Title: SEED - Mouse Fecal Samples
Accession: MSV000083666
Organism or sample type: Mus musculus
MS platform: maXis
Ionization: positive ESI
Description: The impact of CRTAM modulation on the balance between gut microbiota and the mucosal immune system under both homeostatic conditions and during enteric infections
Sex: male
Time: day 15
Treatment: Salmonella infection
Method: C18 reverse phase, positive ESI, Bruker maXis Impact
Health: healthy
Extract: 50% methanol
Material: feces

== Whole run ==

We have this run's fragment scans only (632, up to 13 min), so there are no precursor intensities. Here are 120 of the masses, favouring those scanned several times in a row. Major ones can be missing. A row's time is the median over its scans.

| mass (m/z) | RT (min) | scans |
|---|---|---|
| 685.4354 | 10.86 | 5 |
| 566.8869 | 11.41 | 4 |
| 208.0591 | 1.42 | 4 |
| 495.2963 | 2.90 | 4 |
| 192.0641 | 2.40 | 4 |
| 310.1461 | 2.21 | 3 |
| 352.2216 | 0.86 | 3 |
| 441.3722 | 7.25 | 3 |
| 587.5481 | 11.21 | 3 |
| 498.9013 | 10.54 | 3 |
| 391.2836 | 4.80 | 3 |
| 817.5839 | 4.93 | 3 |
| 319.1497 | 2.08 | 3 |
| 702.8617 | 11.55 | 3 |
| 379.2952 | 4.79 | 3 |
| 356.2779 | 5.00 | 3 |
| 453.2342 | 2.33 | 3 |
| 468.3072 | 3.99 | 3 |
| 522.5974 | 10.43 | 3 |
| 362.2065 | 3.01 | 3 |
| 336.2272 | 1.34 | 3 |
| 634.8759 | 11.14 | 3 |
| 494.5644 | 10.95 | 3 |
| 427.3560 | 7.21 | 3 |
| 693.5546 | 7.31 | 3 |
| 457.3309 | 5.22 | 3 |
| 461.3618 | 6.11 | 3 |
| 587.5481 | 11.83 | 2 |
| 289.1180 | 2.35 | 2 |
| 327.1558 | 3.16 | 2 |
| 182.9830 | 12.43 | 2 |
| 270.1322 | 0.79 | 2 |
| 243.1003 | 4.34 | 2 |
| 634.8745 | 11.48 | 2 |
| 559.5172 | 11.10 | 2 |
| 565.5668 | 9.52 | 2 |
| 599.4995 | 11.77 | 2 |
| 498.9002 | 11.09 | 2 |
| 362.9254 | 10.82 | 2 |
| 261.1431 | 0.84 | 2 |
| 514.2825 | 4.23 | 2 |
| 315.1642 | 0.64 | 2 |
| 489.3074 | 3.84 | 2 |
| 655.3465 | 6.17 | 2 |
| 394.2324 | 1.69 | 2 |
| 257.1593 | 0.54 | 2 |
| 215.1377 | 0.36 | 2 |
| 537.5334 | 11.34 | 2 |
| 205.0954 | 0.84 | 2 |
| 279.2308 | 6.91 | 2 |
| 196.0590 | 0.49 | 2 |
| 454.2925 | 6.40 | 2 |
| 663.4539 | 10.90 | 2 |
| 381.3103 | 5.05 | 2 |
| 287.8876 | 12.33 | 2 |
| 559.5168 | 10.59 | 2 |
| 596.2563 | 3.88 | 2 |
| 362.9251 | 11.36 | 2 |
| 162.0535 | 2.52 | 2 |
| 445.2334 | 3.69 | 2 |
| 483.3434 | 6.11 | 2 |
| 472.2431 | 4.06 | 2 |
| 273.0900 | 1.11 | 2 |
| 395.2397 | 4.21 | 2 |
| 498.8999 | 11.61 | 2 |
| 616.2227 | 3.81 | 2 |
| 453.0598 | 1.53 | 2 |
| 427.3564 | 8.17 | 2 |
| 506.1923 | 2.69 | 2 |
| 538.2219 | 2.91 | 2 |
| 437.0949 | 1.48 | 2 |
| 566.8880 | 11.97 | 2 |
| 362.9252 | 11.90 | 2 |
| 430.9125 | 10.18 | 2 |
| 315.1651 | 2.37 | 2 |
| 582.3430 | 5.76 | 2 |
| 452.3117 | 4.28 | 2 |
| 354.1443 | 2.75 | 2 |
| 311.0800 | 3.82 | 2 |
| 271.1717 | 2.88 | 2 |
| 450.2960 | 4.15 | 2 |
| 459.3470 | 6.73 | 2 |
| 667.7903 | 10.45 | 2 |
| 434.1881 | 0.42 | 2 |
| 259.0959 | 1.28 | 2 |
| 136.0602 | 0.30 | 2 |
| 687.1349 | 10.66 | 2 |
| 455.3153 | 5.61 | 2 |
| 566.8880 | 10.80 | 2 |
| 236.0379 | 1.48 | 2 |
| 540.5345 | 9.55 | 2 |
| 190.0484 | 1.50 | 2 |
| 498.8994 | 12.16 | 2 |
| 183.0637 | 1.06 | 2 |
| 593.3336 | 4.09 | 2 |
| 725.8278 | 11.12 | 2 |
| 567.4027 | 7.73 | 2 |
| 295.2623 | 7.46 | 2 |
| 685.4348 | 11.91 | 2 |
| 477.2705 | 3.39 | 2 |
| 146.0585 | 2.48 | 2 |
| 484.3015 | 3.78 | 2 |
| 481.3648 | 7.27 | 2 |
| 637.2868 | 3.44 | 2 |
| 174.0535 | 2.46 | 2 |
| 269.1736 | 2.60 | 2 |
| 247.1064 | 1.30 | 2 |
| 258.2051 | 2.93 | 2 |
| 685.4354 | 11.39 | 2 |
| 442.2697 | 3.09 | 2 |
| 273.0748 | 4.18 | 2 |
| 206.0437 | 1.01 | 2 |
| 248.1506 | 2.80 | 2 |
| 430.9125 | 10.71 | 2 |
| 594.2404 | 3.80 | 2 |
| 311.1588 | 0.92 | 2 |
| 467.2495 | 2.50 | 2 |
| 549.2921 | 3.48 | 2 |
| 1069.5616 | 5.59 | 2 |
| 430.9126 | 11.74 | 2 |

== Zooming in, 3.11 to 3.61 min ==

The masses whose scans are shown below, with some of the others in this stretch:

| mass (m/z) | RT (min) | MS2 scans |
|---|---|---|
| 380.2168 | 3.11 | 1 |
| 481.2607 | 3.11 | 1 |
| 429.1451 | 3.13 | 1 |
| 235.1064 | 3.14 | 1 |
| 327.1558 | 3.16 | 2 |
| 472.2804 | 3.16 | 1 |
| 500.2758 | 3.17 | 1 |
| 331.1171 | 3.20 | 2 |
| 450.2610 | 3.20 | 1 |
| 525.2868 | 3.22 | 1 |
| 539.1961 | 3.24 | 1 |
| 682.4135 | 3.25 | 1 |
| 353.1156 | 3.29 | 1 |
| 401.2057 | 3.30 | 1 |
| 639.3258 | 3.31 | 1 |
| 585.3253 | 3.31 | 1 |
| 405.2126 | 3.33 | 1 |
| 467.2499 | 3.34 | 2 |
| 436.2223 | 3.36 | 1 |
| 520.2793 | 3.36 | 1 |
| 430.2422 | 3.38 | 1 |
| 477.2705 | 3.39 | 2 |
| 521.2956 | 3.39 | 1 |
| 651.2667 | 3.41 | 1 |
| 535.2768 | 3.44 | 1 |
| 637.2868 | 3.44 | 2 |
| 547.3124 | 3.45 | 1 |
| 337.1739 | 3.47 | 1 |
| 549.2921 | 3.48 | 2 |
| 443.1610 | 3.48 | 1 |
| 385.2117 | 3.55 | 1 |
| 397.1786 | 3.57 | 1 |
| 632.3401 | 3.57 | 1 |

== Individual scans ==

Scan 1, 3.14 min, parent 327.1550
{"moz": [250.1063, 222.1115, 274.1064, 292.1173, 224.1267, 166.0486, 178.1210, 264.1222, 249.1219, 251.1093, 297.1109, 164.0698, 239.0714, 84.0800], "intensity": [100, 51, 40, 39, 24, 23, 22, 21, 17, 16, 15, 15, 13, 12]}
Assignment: Mass differences fit H2O + NH3 to 292.1173. Fragments: 274.1064 C15H16NO4+, 250.1063 C13H16NO4+, 222.1115 C12H16NO3+. C15H23N2O6+; most likely C15H22N2O6 as [M+H]+. No structure assigned. Estimated probability 0.71.

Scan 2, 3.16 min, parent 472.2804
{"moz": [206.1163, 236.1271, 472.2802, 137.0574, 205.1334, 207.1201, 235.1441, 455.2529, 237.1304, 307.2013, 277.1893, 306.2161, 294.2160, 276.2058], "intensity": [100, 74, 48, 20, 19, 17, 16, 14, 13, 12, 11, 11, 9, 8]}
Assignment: Mass differences fit NH3 to 455.2529. Peaks explained: 236.1271 C13H18NO3+, 206.1163 C12H16NO2+, 137.0574 C8H9O2+. Best ion formula, uncertain: C26H38N3O5+. Estimated probability 0.64.
Structure candidates for C26H37N3O5 [M+H]+, most likely first: COc1cc(CCC(=O)NCCCN(CCCCN)C(=O)CCc2ccc(O)cc2)ccc1O (in silico) 0.07 | COc1cc(CCC(=O)NCCCCNCCCNC(=O)CCc2ccc(O)cc2)ccc1O (in silico) 0.03 | not listed 0.90

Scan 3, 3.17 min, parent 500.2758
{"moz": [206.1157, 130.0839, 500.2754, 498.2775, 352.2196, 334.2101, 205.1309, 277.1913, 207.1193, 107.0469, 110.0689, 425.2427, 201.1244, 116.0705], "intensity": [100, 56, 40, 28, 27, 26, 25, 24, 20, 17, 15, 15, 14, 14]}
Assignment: Mass differences fit C2H5NO2 to 425.2427. Assigned product ions: 352.2196 C18H30N3O4+, 277.1913 C21H25+, 206.1157 C12H16NO2+, 205.1309 C12H17N2O+, 130.0839 C6H12NO2+, 110.0689 C5H8N3+. Best ion formula, uncertain: C27H38N3O6+. Estimated probability 0.62.
Structure candidates for C27H37N3O6 [M+H]+, most likely first: O=C(CO)NCCCCN(CCCNC(=O)CCc1ccc(O)cc1)C(=O)CCc1ccc(O)cc1 (in silico) 0.12 | not listed 0.88

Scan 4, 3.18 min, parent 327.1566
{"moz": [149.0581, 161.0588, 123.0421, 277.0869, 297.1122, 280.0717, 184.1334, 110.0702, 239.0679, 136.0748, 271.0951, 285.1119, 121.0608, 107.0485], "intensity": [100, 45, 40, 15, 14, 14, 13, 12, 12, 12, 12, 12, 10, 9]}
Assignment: C20H23O4+; most likely C20H22O4 as [M+H]+. No structure assigned. Estimated probability 0.72.
Structure candidates for C20H22O4 [M+H]+, most likely first: kazinol U, CC(C)=CCc1c(C2CCc3ccc(O)cc3O2)ccc(O)c1O 0.18 | Preglabridin, CC(C)=CCc1c(O)ccc2c1OCC(c1ccc(O)cc1O)C2 0.05 | CC(C)=CCc1c(O)ccc(C2COc3cc(O)ccc3C2)c1O 0.04 | not listed 0.73

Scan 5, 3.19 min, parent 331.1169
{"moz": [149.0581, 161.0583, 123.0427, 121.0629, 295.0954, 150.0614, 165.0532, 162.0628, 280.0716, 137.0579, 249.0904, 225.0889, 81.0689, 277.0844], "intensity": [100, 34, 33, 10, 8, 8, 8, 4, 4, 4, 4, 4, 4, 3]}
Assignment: C18H19O6+; most likely C18H18O6 as [M+H]+. No structure assigned. Estimated probability 0.96. Likely class: Furanoid lignans.
Structure candidates for C18H18O6 [M+H]+, most likely first: 3,4-bis[(3,4-dihydroxyphenyl)methyl]oxolan-2-one, O=C1OCC(Cc2ccc(O)c(O)c2)C1Cc1ccc(O)c(O)c1 0.13 | O=C1OCC(Cc2cc(O)cc(O)c2)C1Cc1cc(O)cc(O)c1 (in silico) 0.06 | not listed 0.81

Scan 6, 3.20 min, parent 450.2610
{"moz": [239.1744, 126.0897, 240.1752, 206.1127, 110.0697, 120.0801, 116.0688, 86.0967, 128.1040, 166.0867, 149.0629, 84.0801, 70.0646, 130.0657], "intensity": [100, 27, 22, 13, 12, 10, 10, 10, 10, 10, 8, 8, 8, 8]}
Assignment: C23H36N3O6+; most likely C23H35N3O6 as [M+H]+. No structure assigned. This scan alone may not settle the call. Estimated probability 0.78.

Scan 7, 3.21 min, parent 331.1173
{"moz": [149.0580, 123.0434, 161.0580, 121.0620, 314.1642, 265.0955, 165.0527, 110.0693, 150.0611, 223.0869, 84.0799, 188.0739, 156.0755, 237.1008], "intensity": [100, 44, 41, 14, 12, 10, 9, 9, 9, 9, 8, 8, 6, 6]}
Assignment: C18H19O6+; most likely C18H18O6 as [M+H]+. No structure assigned. Estimated probability 0.80.

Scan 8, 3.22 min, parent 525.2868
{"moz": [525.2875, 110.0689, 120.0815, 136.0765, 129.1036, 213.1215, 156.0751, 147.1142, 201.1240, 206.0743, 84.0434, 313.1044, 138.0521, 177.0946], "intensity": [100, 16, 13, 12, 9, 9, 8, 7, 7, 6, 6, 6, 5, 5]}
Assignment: No formula scored well. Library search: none.

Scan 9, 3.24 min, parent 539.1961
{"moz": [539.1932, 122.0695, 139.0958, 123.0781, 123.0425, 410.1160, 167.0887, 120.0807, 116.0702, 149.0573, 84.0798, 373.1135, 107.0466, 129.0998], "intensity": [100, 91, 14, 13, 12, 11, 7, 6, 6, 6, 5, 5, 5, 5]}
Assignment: Fragments with one fitting formula: 116.0702 C5H10NO2+, 84.0798 C5H10N+. Ranked ion formulas (unconfirmed): C33H28N2NaO4+ 0.26. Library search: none.

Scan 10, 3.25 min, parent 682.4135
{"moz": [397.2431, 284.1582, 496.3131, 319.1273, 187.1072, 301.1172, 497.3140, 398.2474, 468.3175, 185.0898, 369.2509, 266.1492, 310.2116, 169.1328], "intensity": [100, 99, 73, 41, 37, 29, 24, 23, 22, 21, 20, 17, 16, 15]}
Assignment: C32H56N7O9+; most likely C32H55N7O9 as [M+H]+. No structure assigned. Estimated probability 0.95. Likely class: Polypeptides.

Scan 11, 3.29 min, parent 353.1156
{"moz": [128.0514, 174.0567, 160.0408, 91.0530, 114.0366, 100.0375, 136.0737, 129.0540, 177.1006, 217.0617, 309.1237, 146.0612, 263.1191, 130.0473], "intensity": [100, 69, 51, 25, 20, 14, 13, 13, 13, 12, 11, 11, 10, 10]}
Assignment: Mass differences fit CO2 to 309.1237. Tentatively Benzylpenicilloic acid, CC1(C)SC(C(NC(=O)Cc2ccccc2)C(=O)O)NC1C(=O)O (C16H20N2O5S, [M+H]+). Estimated probability 0.67.
Structure candidates for C16H20N2O5S [M+H]+, most likely first: Benzylpenicilloic acid, CC1(C)SC(C(NC(=O)Cc2ccccc2)C(=O)O)NC1C(=O)O 0.67 | CC1(C)C(C(=O)O)N2C(=O)C(NC(=O)Cc3ccccc3)C2[SH]1O 0.07 | not listed 0.26

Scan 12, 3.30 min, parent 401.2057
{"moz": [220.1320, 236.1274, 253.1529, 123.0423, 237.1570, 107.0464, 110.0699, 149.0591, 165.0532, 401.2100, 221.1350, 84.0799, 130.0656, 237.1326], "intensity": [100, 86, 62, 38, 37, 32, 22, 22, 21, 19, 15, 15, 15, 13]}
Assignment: Peaks explained: 236.1274 C13H18NO3+, 220.1320 C13H18NO2+. C22H29N2O5+; most likely C22H28N2O5 as [M+H]+. No structure assigned. Estimated probability 0.93. Likely class: Phenols.
Structure candidates for C22H28N2O5 [M+H]+, most likely first: O=C(CCc1ccc(O)cc1)NCCCCNC(=O)CCc1ccc(O)c(O)c1 (in silico) 0.22 | not listed 0.78

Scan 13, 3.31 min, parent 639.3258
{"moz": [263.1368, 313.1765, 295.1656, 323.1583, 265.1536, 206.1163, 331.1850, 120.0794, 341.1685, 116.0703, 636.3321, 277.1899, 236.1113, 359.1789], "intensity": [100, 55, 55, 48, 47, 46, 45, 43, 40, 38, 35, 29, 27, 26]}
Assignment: Best ion formula, uncertain: C30H47N4O11+. This scan alone may not settle the call. Estimated probability 0.67.
Structure candidates for C30H46N4O11 [M+H]+, most likely first: CC(C)CC(NC(=O)C(NCC(=O)C(O)C(O)C(O)CO)C(C)O)C(=O)NC(Cc1ccccc1)C(=O)N1CCCC1C(=O)O (in silico) 0.11 | not listed 0.89

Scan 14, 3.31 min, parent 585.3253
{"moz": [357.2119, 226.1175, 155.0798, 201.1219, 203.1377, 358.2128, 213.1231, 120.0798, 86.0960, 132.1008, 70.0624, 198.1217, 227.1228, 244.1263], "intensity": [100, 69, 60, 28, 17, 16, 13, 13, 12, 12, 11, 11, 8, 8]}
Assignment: Peaks explained: 203.1377 C9H19N2O3+, 201.1219 C9H17N2O3+, 155.0798 C7H11N2O2+, 132.1008 C6H14NO2+, 120.0798 C8H10N+, 86.0960 C5H12N+. C26H45N6O9+; most likely C26H44N6O9 as [M+H]+. No structure assigned. Estimated probability 0.95. Likely class: Polypeptides.

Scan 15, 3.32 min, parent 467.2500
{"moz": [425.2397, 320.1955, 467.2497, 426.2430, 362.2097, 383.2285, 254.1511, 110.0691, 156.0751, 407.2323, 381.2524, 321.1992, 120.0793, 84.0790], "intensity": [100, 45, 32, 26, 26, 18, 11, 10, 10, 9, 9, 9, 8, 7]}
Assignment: Mass differences fit C2H2O to 425.2397. Fragments with one fitting formula: 84.0790 C5H10N+. No formula scored well. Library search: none.

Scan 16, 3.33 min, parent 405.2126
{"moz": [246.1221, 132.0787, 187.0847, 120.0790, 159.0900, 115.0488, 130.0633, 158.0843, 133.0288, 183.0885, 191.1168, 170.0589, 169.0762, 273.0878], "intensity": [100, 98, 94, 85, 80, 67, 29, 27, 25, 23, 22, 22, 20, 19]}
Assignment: Tentatively CCC(C)C(NC(=O)C(Cc1c[nH]c2ccccc12)NC(=O)C(N)CO)C(=O)O or a related isomer (C20H28N4O5, [M+H]+). Estimated probability 0.51. Likely class: Carboxylic acids and derivatives.
Structure candidates for C20H28N4O5 [M+H]+, most likely first: CCC(C)C(NC(=O)C(Cc1c[nH]c2ccccc12)NC(=O)C(N)CO)C(=O)O 0.17 | CC(C)CC(NC(=O)C(Cc1c[nH]c2ccccc12)NC(=O)C(N)CO)C(=O)O 0.10 | not listed 0.73

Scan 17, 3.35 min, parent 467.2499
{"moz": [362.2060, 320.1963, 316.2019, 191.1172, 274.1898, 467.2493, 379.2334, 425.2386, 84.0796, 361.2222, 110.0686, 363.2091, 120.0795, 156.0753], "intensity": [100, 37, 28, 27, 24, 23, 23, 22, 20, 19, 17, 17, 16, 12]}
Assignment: Mass differences fit C2H2O to 425.2386. Fragments with one fitting formula: 84.0796 C5H10N+. Commonly read as 84.0796 (lysine or pipecolate immonium), though other structures fit. Ranked ion formulas (unconfirmed): C27H35N2O5+ 0.31. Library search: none.

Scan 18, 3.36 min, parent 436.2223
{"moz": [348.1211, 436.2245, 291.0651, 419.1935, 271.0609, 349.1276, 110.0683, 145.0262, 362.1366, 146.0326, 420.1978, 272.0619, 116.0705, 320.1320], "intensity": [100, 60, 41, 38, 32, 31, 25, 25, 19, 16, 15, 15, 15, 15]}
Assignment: Mass differences fit NH3 to 419.1935. Fragments with one fitting formula: 116.0705 C5H10NO2+. Ranked ion formulas (unconfirmed): C25H30N3O4+ 0.84; C20H35N3NaO4S+ 0.09. Top candidate: [M+H]+ of C25H29N3O4. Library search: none.

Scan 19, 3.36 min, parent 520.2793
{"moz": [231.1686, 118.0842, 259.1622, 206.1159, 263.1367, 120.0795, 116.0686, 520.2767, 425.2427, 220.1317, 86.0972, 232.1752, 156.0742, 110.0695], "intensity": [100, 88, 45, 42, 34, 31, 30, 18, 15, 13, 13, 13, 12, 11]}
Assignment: Fragments with one fitting formula: 118.0842 C5H12NO2+, 116.0686 C5H10NO2+, 86.0972 C5H12N+. No formula scored well. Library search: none.

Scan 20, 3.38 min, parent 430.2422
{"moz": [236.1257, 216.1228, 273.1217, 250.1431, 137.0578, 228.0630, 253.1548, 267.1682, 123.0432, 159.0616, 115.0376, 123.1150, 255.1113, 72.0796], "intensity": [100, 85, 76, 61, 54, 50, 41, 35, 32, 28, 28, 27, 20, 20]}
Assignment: Best ion formula, uncertain: C21H36NO8+. This scan alone may not settle the call. Estimated probability 0.72.
Structure candidates for C21H35NO8 [M+H]+, most likely first: COC(=O)CCC(=O)OCCN1C(C)(C)CC(OC(=O)CCC(=O)OC)CC1(C)C 0.27 | CC1(C)CC(OC(=O)CCCC(=O)O)CC(C)(C)N1CCOC(=O)CCCC(=O)O (in silico) 0.03 | not listed 0.70

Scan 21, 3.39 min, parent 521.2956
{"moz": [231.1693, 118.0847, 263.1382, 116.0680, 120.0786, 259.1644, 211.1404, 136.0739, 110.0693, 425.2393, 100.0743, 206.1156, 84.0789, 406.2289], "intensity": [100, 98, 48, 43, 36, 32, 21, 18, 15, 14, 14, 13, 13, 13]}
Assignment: C26H41N4O7+; most likely C26H40N4O7 as [M+H]+. No structure assigned. Estimated probability 0.92. Likely class: Carboxylic acids and derivatives.

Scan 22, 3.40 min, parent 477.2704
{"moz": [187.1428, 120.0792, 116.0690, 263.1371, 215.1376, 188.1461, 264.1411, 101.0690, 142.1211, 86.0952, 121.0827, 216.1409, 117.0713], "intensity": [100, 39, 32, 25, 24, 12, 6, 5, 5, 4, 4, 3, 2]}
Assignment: Fragment formulas: 187.1428 C9H19N2O2+, 120.0792 C8H10N+, 116.0690 C5H10NO2+. C24H37N4O6+; most likely C24H36N4O6 as [M+H]+. No structure assigned. Estimated probability 0.98. Likely class: Polypeptides.
Structure candidates for C24H36N4O6 [M+H]+, most likely first: CCC(C)C(NC(=O)C(N)C(C)O)C(=O)NC(Cc1ccccc1)C(=O)N1CCCC1C(=O)O (in silico) 0.13 | CC(C)CC(NC(=O)C(N)C(C)O)C(=O)NC(Cc1ccccc1)C(=O)N1CCCC1C(=O)O (in silico) 0.08 | not listed 0.79

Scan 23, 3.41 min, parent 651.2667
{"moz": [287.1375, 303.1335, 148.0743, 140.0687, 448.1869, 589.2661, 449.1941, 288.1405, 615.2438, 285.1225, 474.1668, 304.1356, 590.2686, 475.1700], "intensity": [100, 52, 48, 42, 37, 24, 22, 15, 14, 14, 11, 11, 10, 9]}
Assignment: Mass differences fit 2 H2O to 615.2438, C8H13NO5 to 448.1869. C33H39N4O10+; most likely C33H38N4O10 as [M+H]+. No structure assigned. Estimated probability 0.89. Likely class: Tetrapyrroles and derivatives.

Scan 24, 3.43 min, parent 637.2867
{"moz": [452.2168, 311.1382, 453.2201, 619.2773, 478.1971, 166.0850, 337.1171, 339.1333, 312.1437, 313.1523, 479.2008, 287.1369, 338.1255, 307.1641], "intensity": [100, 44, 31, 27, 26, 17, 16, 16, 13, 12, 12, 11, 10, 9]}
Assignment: C33H41N4O9+; most likely C33H40N4O9 as [M+H]+. No structure assigned. Estimated probability 0.94.
Structure candidates for C33H40N4O9 [M+H]+, most likely first: CC1=C(CCC(=O)O)C(=Cc2[nH]c(CC3NC(=O)C(C(O)CO)=C3C)c(C)c2CCC(=O)O)N=C1C=C1NC(=O)C(C)=C1CCO (in silico) 0.06 | Cc1c(C=O)[nH]c(Cc2[nH]c3c(c2C)C(=O)C(C(=O)O)C3c2[nH]c(CC3NC(=O)C(CO)C3C)c(C)c2CCC(=O)O)c1CCO (in silico) 0.04 | not listed 0.90

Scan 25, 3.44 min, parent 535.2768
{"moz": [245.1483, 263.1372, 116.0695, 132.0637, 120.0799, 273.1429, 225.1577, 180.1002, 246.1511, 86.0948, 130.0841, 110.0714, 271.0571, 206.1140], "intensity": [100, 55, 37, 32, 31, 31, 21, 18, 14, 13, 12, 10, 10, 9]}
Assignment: Fragments with one fitting formula: 132.0637 C5H10NO3+, 120.0799 C8H10N+, 116.0695 C5H10NO2+, 86.0948 C5H12N+. Commonly read as 120.0799 (phenylalanine immonium), though other structures fit. No formula scored well. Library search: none.

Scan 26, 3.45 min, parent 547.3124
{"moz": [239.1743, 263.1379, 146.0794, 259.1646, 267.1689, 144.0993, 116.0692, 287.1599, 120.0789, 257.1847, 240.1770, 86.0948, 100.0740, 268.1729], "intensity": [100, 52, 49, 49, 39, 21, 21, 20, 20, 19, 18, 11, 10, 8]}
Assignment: C28H43N4O7+; most likely C28H42N4O7 as [M+H]+. No structure assigned. Estimated probability 0.91.

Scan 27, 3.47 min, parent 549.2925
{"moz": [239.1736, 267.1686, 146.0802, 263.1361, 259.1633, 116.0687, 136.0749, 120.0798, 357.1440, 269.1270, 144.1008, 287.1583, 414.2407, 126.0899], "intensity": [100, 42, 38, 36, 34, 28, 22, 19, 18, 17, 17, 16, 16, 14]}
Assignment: C27H41N4O8+; most likely C27H40N4O8 as [M+H]+. No structure assigned. This scan alone may not settle the call. Estimated probability 0.88.

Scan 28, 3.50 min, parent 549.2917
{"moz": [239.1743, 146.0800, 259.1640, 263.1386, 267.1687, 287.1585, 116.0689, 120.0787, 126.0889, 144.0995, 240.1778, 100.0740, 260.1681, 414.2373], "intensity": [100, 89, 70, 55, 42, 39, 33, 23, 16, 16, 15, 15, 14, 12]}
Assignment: C27H41N4O8+; most likely C27H40N4O8 as [M+H]+. No structure assigned. This scan alone may not settle the call. Estimated probability 0.90.

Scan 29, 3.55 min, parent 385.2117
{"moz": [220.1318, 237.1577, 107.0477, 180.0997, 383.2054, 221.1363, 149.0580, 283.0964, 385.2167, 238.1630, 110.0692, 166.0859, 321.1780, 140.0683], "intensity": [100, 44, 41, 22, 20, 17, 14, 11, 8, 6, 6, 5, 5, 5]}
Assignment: Fragments: 237.1577 C13H21N2O2+, 220.1318 C13H18NO2+. Composition C22H29N2O4+; not identified further. Estimated probability 0.98.

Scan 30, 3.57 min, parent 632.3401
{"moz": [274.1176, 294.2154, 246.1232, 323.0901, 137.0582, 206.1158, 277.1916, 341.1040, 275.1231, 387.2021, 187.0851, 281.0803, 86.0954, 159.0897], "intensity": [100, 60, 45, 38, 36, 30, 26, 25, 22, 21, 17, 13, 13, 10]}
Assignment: Tentatively CCC(C)C(NC(=O)C(CC(C)C)NC(=O)C(Cc1c[nH]c2ccccc12)NC(=O)C(N)CO)C(=O)NC(CC(N)=O)C(=O)O or a related isomer (C30H45N7O8, [M+H]+). This scan alone may not settle the call. Estimated probability 0.51.
Structure candidates for C30H45N7O8 [M+H]+, most likely first: CCC(C)C(NC(=O)C(CC(C)C)NC(=O)C(Cc1c[nH]c2ccccc12)NC(=O)C(N)CO)C(=O)NC(CC(N)=O)C(=O)O 0.11 | CC(C)CC(NC(=O)C(CC(C)C)NC(=O)C(Cc1c[nH]c2ccccc12)NC(=O)C(N)CO)C(=O)NC(CC(N)=O)C(=O)O (in silico) 0.03 | not listed 0.86

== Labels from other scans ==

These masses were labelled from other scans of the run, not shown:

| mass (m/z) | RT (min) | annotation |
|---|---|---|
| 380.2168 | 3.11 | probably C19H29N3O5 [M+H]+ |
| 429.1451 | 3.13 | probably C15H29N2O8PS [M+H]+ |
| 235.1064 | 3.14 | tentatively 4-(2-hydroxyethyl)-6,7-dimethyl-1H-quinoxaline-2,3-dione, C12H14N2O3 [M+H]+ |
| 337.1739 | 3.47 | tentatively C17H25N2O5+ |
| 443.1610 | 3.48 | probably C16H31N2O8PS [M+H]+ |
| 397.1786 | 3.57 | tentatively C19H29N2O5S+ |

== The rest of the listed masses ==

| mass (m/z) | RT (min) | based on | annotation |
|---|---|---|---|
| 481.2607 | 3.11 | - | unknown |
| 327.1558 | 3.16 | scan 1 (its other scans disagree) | probably C15H22N2O6 [M+H]+ |
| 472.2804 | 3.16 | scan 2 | tentatively C26H38N3O5+ |
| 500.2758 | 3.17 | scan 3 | tentatively C27H38N3O6+ |
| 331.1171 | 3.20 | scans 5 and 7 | probably C18H18O6 [M+H]+ |
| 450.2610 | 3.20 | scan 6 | probably C23H35N3O6 [M+H]+ |
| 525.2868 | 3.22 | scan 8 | unknown |
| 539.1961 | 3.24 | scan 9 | unknown |
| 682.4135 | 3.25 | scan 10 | probably C32H55N7O9 [M+H]+ |
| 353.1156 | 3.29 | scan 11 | tentatively Benzylpenicilloic acid, C16H20N2O5S [M+H]+ |
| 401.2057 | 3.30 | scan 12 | probably C22H28N2O5 [M+H]+ |
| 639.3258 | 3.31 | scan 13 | tentatively C30H47N4O11+ |
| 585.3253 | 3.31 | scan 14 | probably C26H44N6O9 [M+H]+ |
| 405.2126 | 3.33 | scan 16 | tentatively CCC(C)C(NC(=O)C(Cc1c[nH]c2ccccc12)NC(=O)C(N)CO)C(=O)O or an isomer, C20H28N4O5 [M+H]+ |
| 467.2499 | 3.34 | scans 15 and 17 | unknown |
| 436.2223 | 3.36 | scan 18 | unknown |
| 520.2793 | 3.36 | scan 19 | unknown |
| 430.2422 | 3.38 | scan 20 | tentatively C21H36NO8+ |
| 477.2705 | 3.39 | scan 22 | probably C24H36N4O6 [M+H]+ |
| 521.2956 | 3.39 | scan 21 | probably C26H40N4O7 [M+H]+ |
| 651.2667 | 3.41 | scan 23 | probably C33H38N4O10 [M+H]+ |
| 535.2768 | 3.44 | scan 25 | unknown |
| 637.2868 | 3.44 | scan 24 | probably C33H40N4O9 [M+H]+ |
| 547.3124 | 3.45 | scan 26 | probably C28H42N4O7 [M+H]+ |
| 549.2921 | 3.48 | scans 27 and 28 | probably C27H40N4O8 [M+H]+ |
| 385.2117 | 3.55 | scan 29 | C22H29N2O4+ |
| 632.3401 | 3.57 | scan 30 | tentatively CCC(C)C(NC(=O)C(CC(C)C)NC(=O)C(Cc1c[nH]c2ccccc12)NC(=O)C(N)CO)C(=O)NC(CC(N)=O)C(=O)O or an isomer, C30H45N7O8 [M+H]+ |